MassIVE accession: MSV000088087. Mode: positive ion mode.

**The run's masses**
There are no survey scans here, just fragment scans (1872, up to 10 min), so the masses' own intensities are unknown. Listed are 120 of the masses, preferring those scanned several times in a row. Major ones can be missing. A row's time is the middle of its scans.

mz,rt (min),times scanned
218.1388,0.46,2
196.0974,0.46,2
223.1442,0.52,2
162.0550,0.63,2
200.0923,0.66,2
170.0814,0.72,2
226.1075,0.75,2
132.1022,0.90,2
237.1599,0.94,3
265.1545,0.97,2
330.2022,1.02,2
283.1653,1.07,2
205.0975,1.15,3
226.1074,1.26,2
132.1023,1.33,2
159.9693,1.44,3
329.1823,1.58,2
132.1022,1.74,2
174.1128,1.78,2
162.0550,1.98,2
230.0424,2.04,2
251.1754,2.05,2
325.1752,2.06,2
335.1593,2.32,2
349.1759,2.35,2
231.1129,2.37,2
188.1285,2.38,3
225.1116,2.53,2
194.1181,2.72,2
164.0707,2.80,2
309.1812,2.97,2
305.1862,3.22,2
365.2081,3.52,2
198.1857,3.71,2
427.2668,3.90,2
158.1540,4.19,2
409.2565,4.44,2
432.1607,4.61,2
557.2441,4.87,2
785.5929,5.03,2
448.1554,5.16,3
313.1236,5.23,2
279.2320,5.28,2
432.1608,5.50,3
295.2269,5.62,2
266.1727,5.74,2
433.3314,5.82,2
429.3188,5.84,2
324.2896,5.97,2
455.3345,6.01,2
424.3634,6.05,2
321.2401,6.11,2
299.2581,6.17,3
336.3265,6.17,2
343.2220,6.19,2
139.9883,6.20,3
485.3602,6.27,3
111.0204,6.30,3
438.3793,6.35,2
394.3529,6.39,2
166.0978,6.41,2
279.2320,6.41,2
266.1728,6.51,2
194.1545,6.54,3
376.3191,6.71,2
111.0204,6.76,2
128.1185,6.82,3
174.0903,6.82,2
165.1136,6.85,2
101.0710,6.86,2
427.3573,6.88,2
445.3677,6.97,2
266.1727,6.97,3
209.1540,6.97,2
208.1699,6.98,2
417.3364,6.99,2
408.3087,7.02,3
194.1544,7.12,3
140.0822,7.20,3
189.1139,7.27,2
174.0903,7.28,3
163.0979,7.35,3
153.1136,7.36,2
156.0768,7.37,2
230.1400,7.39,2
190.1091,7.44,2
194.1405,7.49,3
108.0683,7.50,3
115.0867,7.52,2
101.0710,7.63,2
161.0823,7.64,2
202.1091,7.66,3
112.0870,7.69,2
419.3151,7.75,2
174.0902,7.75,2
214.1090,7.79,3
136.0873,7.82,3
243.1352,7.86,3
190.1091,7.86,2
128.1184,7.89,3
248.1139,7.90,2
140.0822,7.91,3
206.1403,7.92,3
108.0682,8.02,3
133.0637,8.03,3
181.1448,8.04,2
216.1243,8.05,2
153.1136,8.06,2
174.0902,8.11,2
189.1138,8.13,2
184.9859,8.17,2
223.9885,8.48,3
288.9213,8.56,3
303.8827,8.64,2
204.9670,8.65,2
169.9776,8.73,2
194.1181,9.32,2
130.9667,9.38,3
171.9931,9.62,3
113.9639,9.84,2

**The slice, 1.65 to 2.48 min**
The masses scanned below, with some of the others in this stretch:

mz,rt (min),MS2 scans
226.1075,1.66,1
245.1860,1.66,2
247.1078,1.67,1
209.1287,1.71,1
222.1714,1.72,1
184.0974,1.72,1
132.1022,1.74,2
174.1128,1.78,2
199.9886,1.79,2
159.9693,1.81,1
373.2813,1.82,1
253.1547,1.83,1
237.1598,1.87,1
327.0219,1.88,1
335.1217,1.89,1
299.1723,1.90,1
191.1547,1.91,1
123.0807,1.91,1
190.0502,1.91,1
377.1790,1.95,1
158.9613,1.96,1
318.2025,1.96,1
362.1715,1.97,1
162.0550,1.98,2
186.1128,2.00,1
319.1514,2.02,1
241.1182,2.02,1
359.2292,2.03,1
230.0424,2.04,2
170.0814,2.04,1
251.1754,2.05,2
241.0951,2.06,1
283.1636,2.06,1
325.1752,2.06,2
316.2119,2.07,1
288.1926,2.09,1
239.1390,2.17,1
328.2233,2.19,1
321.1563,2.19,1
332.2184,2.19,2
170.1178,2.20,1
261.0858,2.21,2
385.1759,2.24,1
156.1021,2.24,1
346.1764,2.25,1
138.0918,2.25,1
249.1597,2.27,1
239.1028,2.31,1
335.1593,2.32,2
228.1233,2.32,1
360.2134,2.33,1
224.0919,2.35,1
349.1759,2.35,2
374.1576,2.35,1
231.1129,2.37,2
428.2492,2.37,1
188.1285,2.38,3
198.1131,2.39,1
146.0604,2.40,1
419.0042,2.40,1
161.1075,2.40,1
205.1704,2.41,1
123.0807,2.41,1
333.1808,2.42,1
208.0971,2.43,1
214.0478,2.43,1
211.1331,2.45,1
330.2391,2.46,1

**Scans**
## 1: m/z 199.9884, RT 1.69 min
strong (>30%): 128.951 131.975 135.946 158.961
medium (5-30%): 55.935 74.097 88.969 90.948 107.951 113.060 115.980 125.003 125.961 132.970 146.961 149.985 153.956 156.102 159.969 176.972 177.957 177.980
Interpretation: Likely inorganic or metal-containing ion.

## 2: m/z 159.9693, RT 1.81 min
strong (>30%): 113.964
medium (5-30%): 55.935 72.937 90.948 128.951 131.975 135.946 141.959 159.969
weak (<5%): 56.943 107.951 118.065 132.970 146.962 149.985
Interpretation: Likely inorganic or metal-containing ion.

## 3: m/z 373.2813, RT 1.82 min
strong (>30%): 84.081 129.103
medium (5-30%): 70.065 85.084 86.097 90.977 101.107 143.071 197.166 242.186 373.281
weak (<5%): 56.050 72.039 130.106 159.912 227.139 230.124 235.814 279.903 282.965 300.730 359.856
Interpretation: [M+H]+ of C18H36N4O4; a weak lead is Leu-Lys-Leu, CC(C)CC(N)C(=O)NC(CCCCN)C(=O)NC(CC(C)C)C(=O)O or something close to it. Likely class: Polypeptides.
Peak assignments: 56.050 = C3H6N+; 70.065 = C4H8N+; 84.081 = C5H10N+; 86.097 = C5H12N+; 101.107 = C5H13N2+; 129.103 = C6H13N2O+; 143.071 = C7H11O3+; 197.166 = C11H21N2O+; 227.139 = C11H19N2O3+; 242.186 = C12H24N3O2+; 373.281 = C18H37N4O4+ precursor

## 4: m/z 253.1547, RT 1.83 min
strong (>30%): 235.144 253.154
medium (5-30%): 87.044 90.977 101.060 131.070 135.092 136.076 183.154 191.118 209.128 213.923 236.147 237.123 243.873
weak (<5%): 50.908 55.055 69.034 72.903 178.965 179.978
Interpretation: Ion C13H21N2O3+, likely [M+H]+ of C13H20N2O3; structure open.
Peak assignments: 87.044 = C4H7O2+; 101.060 = C5H9O2+; 131.070 = C6H11O3+; 135.092 = C8H11N2+; 136.076 = C8H10NO+; 191.118 = C11H15N2O+; 209.128 = C11H17N2O2+; 235.144 = C13H19N2O2+; 237.123 = C12H17N2O3+; 253.154 = C13H21N2O3+ precursor

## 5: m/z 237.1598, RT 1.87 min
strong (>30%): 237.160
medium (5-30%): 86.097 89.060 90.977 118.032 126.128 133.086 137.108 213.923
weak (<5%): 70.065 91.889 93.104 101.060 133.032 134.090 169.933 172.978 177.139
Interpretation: Tentative composition C13H21N2O2+. A better scan would help confirm this.

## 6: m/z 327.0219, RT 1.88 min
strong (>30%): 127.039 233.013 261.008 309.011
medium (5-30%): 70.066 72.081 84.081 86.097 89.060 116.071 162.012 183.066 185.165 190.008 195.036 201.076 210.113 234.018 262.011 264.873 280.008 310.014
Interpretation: [M+H]+ of C11H10N4O4S2, probably Hirudonucleodisulfide b, CSc1c(C(O)CO)sc2nc3[nH]c(=O)[nH]c(=O)c3nc12. Likely class: Pteridines and derivatives.
Peak assignments: 127.039 = C6H7O3+; 162.012 = C7H4N3S+; 233.013 = C9H5N4O2S+; 309.011 = C11H9N4O3S2+
Chance of each structure for C11H10N4O4S2 [M+H]+: Hirudonucleodisulfide b, CSc1c(C(O)CO)sc2nc3[nH]c(=O)[nH]c(=O)c3nc12, p=0.73; none of these, p=0.27

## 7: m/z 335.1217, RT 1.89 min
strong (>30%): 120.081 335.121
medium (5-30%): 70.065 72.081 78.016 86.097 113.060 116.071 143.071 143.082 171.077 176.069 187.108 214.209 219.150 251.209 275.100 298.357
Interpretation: Tentative composition C14H20N2NaO6+. A better scan would help confirm this.
Peak assignments: 70.065 = C4H8N+; 72.081 = C4H10N+; 86.097 = C5H12N+; 113.060 = C6H9O2+; 116.071 = C5H10NO2+; 120.081 = C8H10N+; 143.071 = C7H11O3+; 143.082 = C6H11N2O2+; 171.077 = C7H11N2O3+; 176.069 = C8H11NNaO2+; 187.108 = C8H15N2O3+; 275.100 = C12H16N2NaO4+; 335.121 = C14H20N2NaO6+ precursor

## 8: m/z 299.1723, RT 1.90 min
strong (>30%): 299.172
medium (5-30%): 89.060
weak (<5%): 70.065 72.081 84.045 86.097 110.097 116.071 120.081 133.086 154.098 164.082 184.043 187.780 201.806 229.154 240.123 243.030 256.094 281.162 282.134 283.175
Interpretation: Precursor loses H2O to 281.162. Fragments with one fitting formula: 154.098 C7H12N3O+, 133.086 C6H13O3+, 120.081 C8H10N+, 116.071 C5H10NO2+, 110.097 C7H12N+, 89.060 C4H9O2+, 86.097 C5H12N+, 84.045 C4H6NO+, 72.081 C4H10N+, 70.065 C4H8N+. Possible markers: 133.086 (polyethylene glycol unit), 120.081 (phenylalanine immonium), 89.060 (polyethylene glycol unit).

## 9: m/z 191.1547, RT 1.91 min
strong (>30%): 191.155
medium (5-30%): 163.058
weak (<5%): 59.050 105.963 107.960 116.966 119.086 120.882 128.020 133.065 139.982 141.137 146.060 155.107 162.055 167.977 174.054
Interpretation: Fragments with one fitting formula: 119.086 C9H11+.

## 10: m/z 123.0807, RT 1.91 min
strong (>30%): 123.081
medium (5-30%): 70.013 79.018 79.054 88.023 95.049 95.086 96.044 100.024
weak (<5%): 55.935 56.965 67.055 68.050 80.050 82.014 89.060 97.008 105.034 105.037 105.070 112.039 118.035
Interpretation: Ion C8H11O+, likely [M+H]+ of C8H10O; structure open.

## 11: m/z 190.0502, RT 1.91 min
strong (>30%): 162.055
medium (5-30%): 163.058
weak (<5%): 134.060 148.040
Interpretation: Tentatively Kynurenic acid, O=C(O)c1cc(=O)c2ccccc2[nH]1 (C10H7NO3, [M+H]+). Likely class: Quinolines and derivatives.
Peak assignments: 162.055 = C9H8NO2+
Chance of each structure for C10H7NO3 [M+H]+: Kynurenic acid, O=C(O)c1cc(=O)c2ccccc2[nH]1, p=0.55; 8-hydroxy-2-quinolinecarboxylic acid, O=C(O)c1ccc2cccc(O)c2n1, p=0.05; none of these, p=0.40

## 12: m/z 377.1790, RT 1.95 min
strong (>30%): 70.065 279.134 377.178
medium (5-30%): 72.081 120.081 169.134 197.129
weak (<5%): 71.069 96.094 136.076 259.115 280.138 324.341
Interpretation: Fragments with one fitting formula: 169.134 C9H17N2O+, 120.081 C8H10N+, 72.081 C4H10N+, 70.065 C4H8N+. Possible markers: 70.065 (proline immonium).

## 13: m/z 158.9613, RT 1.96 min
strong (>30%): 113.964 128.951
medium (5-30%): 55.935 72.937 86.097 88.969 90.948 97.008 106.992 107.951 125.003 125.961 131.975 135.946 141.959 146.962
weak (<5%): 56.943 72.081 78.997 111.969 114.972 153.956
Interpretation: Likely salt cluster ion.

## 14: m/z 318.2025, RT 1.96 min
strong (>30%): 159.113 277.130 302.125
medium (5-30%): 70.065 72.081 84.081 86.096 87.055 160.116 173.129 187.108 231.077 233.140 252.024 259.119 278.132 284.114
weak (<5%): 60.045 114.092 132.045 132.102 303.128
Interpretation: Ion C14H28N3O5+, likely [M+H]+ of C14H27N3O5; structure open. Much of the strong signal is not assigned to this ion.

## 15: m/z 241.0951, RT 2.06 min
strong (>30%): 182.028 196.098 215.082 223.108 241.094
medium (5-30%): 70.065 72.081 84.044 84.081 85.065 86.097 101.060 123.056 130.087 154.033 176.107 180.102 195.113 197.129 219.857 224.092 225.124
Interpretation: Tentative composition C9H18KN2O3+. Another ion of the same compound would help confirm this.

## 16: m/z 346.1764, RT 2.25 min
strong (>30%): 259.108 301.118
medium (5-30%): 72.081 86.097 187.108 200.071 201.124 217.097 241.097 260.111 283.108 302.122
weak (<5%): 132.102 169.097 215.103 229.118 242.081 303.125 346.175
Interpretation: Tentative composition C18H24N3O4+.
Peak assignments: 72.081 = C4H10N+; 86.097 = C5H12N+; 187.108 = C8H15N2O3+; 200.071 = C12H10NO2+; 201.124 = C9H17N2O3+; 215.103 = C9H15N2O4+; 217.097 = C12H13N2O2+; 241.097 = C14H13N2O2+; 259.108 = C14H15N2O3+; 283.108 = C16H15N2O3+; 301.118 = C16H17N2O4+; 346.175 = C18H24N3O4+ precursor

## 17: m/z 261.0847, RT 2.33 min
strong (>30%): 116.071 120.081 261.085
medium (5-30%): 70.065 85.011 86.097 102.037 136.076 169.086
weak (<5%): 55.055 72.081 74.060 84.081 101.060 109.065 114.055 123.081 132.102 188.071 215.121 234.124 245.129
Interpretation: Ion C11H14N2NaO4+, likely [M+Na]+ of C11H14N2O4; structure open. Another ion of the same compound would help confirm this.
Peak assignments: 55.055 = C4H7+; 70.065 = C4H8N+; 72.081 = C4H10N+; 74.060 = C3H8NO+; 84.081 = C5H10N+; 86.097 = C5H12N+; 101.060 = C5H9O2+; 109.065 = C7H9O+; 116.071 = C5H10NO2+; 120.081 = C8H10N+; 123.081 = C8H11O+; 136.076 = C8H10NO+; 169.086 = C9H13O3+; 188.071 = C11H10NO2+; 261.085 = C11H14N2NaO4+ precursor

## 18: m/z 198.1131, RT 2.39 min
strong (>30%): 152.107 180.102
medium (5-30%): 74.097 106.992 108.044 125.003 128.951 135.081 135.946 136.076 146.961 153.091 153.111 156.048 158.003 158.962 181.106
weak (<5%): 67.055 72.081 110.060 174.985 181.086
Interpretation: Ion C10H16NO3+, likely [M+H]+ of C10H15NO3; structure open.
Peak assignments: 74.097 = C4H12N+; 108.044 = C6H6NO+; 135.081 = C9H11O+; 136.076 = C8H10NO+; 152.107 = C9H14NO+; 153.091 = C9H13O2+; 180.102 = C10H14NO2+; 181.086 = C10H13O3+

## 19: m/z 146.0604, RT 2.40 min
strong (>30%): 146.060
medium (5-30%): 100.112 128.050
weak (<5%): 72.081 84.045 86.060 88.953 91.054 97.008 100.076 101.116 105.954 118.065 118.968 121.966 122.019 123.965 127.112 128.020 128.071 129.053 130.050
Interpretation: Composition C9H8NO+; not identified further.

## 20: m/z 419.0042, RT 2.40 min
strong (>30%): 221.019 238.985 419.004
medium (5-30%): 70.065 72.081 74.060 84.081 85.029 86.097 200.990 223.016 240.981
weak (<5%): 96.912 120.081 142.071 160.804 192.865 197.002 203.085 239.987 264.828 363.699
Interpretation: Fragments with one fitting formula: 120.081 C8H10N+, 86.097 C5H12N+, 85.029 C4H5O2+, 84.081 C5H10N+, 74.060 C3H8NO+, 72.081 C4H10N+, 70.065 C4H8N+. Possible markers: 86.097 (leucine or isoleucine immonium), 84.081 (lysine or pipecolate immonium), 70.065 (proline immonium).

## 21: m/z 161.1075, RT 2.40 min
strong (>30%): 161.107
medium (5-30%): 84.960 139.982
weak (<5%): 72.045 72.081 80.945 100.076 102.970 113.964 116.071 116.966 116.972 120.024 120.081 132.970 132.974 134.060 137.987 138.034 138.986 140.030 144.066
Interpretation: Fragments with one fitting formula: 120.081 C8H10N+.

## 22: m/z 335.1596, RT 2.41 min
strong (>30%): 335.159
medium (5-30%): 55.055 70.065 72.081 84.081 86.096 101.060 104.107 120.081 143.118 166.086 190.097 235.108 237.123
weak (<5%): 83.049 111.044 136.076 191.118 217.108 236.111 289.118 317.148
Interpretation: Precursor loses C2H6O to 289.118. Ranked ion formulas (unconfirmed): C17H23N2O5+ 0.77. If right, neutral C17H22N2O5, [M+H]+. Under C17H23N2O5+: fragment formulas: 289.118 C15H17N2O4+, 237.123 C12H17N2O3+, 235.108 C12H15N2O3+, 217.108 C10H17O5+, 191.118 C11H15N2O+, 166.086 C9H12NO2+, 143.118 C7H15N2O+, 136.076 C8H10NO+, 120.081 C8H10N+, 111.044 C6H7O2+, 104.107 C5H14NO+, 101.060 C5H9O2+, 86.096 C5H12N+, 84.081 C5H10N+, 83.049 C5H7O+, 72.081 C4H10N+, 70.065 C4H8N+, 55.055 C4H7+.

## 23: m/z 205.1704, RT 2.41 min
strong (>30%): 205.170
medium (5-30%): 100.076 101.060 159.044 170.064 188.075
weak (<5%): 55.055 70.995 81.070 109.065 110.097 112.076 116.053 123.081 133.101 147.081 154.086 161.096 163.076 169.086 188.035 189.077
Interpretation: Fragments with one fitting formula: 133.101 C10H13+, 110.097 C7H12N+, 81.070 C6H9+, 55.055 C4H7+.

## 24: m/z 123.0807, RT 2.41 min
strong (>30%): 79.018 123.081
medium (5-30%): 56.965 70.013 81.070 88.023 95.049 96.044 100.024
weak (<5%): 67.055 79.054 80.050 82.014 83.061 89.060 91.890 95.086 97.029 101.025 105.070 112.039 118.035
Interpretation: Ion C8H11O+, likely [M+H]+ of C8H10O; structure open.
Peak assignments: 67.055 = C5H7+; 79.018 = C5H3O+; 79.054 = C6H7+; 81.070 = C6H9+; 95.049 = C6H7O+; 95.086 = C7H11+; 105.070 = C8H9+; 123.081 = C8H11O+ precursor
Chance of each structure for C8H10O [M+H]+: 1-Phenylethanol, CC(O)c1ccccc1, p=0.12; 2-Phenylethanol, OCCc1ccccc1, p=0.05; 2-Methylbenzyl alcohol, Cc1ccccc1CO, p=0.05; none of these, p=0.78

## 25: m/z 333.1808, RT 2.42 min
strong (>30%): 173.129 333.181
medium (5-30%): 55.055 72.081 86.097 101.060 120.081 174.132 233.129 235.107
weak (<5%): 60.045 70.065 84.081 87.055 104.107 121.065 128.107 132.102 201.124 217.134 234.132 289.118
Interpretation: Ion C18H25N2O4+, likely [M+H]+ of C18H24N2O4; structure open. A better scan would help confirm this.
Peak assignments: 55.055 = C4H7+; 60.045 = C2H6NO+; 70.065 = C4H8N+; 72.081 = C4H10N+; 84.081 = C5H10N+; 86.097 = C5H12N+; 87.055 = C3H7N2O+; 101.060 = C5H9O2+; 104.107 = C5H14NO+; 120.081 = C8H10N+; 121.065 = C8H9O+; 128.107 = C7H14NO+; 132.102 = C6H14NO2+; 173.129 = C8H17N2O2+; 201.124 = C9H17N2O3+; 217.134 = C13H17N2O+; 233.129 = C13H17N2O2+; 235.107 = C12H15N2O3+; 289.118 = C15H17N2O4+; 333.181 = C18H25N2O4+ precursor

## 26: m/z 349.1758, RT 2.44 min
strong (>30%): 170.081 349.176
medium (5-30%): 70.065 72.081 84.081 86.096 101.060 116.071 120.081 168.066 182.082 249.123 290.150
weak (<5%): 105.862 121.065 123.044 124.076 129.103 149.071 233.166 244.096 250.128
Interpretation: Tentative composition C18H25N2O5+.
Peak assignments: 70.065 = C4H8N+; 72.081 = C4H10N+; 84.081 = C5H10N+; 86.096 = C5H12N+; 101.060 = C5H9O2+; 116.071 = C5H10NO2+; 120.081 = C8H10N+; 121.065 = C8H9O+; 123.044 = C7H7O2+; 124.076 = C7H10NO+; 129.103 = C6H13N2O+; 149.071 = C8H9N2O+; 168.066 = C8H10NO3+; 170.081 = C8H12NO3+; 182.082 = C9H12NO3+; 233.166 = C14H21N2O+; 244.096 = C14H14NO3+; 249.123 = C13H17N2O3+; 349.176 = C18H25N2O5+ precursor

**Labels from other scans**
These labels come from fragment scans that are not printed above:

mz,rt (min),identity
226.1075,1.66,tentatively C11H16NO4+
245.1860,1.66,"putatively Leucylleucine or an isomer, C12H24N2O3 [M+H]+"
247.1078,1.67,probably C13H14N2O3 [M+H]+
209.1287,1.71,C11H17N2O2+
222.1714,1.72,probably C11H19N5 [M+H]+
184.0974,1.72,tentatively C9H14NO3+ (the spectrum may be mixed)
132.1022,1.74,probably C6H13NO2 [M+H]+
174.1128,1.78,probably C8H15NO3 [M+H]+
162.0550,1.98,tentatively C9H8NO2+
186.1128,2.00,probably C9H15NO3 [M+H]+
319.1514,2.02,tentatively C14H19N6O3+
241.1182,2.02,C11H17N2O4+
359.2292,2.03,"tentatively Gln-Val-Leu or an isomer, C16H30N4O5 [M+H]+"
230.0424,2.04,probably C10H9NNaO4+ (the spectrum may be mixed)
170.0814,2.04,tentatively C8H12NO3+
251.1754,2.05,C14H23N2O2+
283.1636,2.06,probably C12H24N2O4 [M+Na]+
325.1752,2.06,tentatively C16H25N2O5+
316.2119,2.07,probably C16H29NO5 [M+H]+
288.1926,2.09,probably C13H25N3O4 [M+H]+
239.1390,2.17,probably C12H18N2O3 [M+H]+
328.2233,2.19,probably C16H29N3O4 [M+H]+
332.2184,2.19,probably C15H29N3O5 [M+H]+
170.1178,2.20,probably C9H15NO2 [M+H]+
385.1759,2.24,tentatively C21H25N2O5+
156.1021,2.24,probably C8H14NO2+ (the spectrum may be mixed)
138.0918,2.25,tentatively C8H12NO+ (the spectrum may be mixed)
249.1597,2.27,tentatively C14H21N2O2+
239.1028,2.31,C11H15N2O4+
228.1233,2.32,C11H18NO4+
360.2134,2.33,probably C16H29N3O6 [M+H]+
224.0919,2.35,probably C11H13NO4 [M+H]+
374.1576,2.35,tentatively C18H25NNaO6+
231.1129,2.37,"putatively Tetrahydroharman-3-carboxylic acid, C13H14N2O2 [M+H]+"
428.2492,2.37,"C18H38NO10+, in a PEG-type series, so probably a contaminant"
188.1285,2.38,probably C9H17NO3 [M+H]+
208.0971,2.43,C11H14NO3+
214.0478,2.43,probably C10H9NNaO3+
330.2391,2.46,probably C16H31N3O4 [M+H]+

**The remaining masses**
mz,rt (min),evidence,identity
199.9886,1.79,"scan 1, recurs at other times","probably an inorganic or metal-containing ion (perhaps background, or a peak's tail)"
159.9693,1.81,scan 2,probably an inorganic or metal-containing ion
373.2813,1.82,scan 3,"tentatively Leu-Lys-Leu or an isomer, C18H36N4O4 [M+H]+"
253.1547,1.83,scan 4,probably C13H20N2O3 [M+H]+
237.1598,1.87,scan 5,tentatively C13H21N2O2+
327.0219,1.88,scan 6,"likely Hirudonucleodisulfide b, C11H10N4O4S2 [M+H]+"
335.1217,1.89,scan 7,tentatively C14H20N2NaO6+
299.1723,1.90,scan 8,unknown
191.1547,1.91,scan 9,unknown
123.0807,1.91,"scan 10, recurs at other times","probably C8H10O [M+H]+ (perhaps background, or a peak's tail)"
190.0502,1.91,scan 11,"tentatively Kynurenic acid, C10H7NO3 [M+H]+"
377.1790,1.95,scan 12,unknown
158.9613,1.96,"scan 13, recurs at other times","probably a salt cluster ion (perhaps background, or a peak's tail)"
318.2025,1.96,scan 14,probably C14H27N3O5 [M+H]+ (the spectrum may be mixed)
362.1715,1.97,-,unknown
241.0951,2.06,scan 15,tentatively C9H18KN2O3+
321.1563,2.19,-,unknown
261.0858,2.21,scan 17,probably C11H14N2O4 [M+Na]+
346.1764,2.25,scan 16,tentatively C18H24N3O4+
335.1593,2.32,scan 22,unknown
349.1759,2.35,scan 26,tentatively C18H25N2O5+
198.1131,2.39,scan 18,probably C10H15NO3 [M+H]+
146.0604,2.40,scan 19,probably C9H8NO+
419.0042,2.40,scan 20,unknown
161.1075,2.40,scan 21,unknown
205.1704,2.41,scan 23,unknown
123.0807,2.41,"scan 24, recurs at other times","probably C8H10O [M+H]+ (perhaps background, or a peak's tail)"
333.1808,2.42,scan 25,probably C18H24N2O4 [M+H]+
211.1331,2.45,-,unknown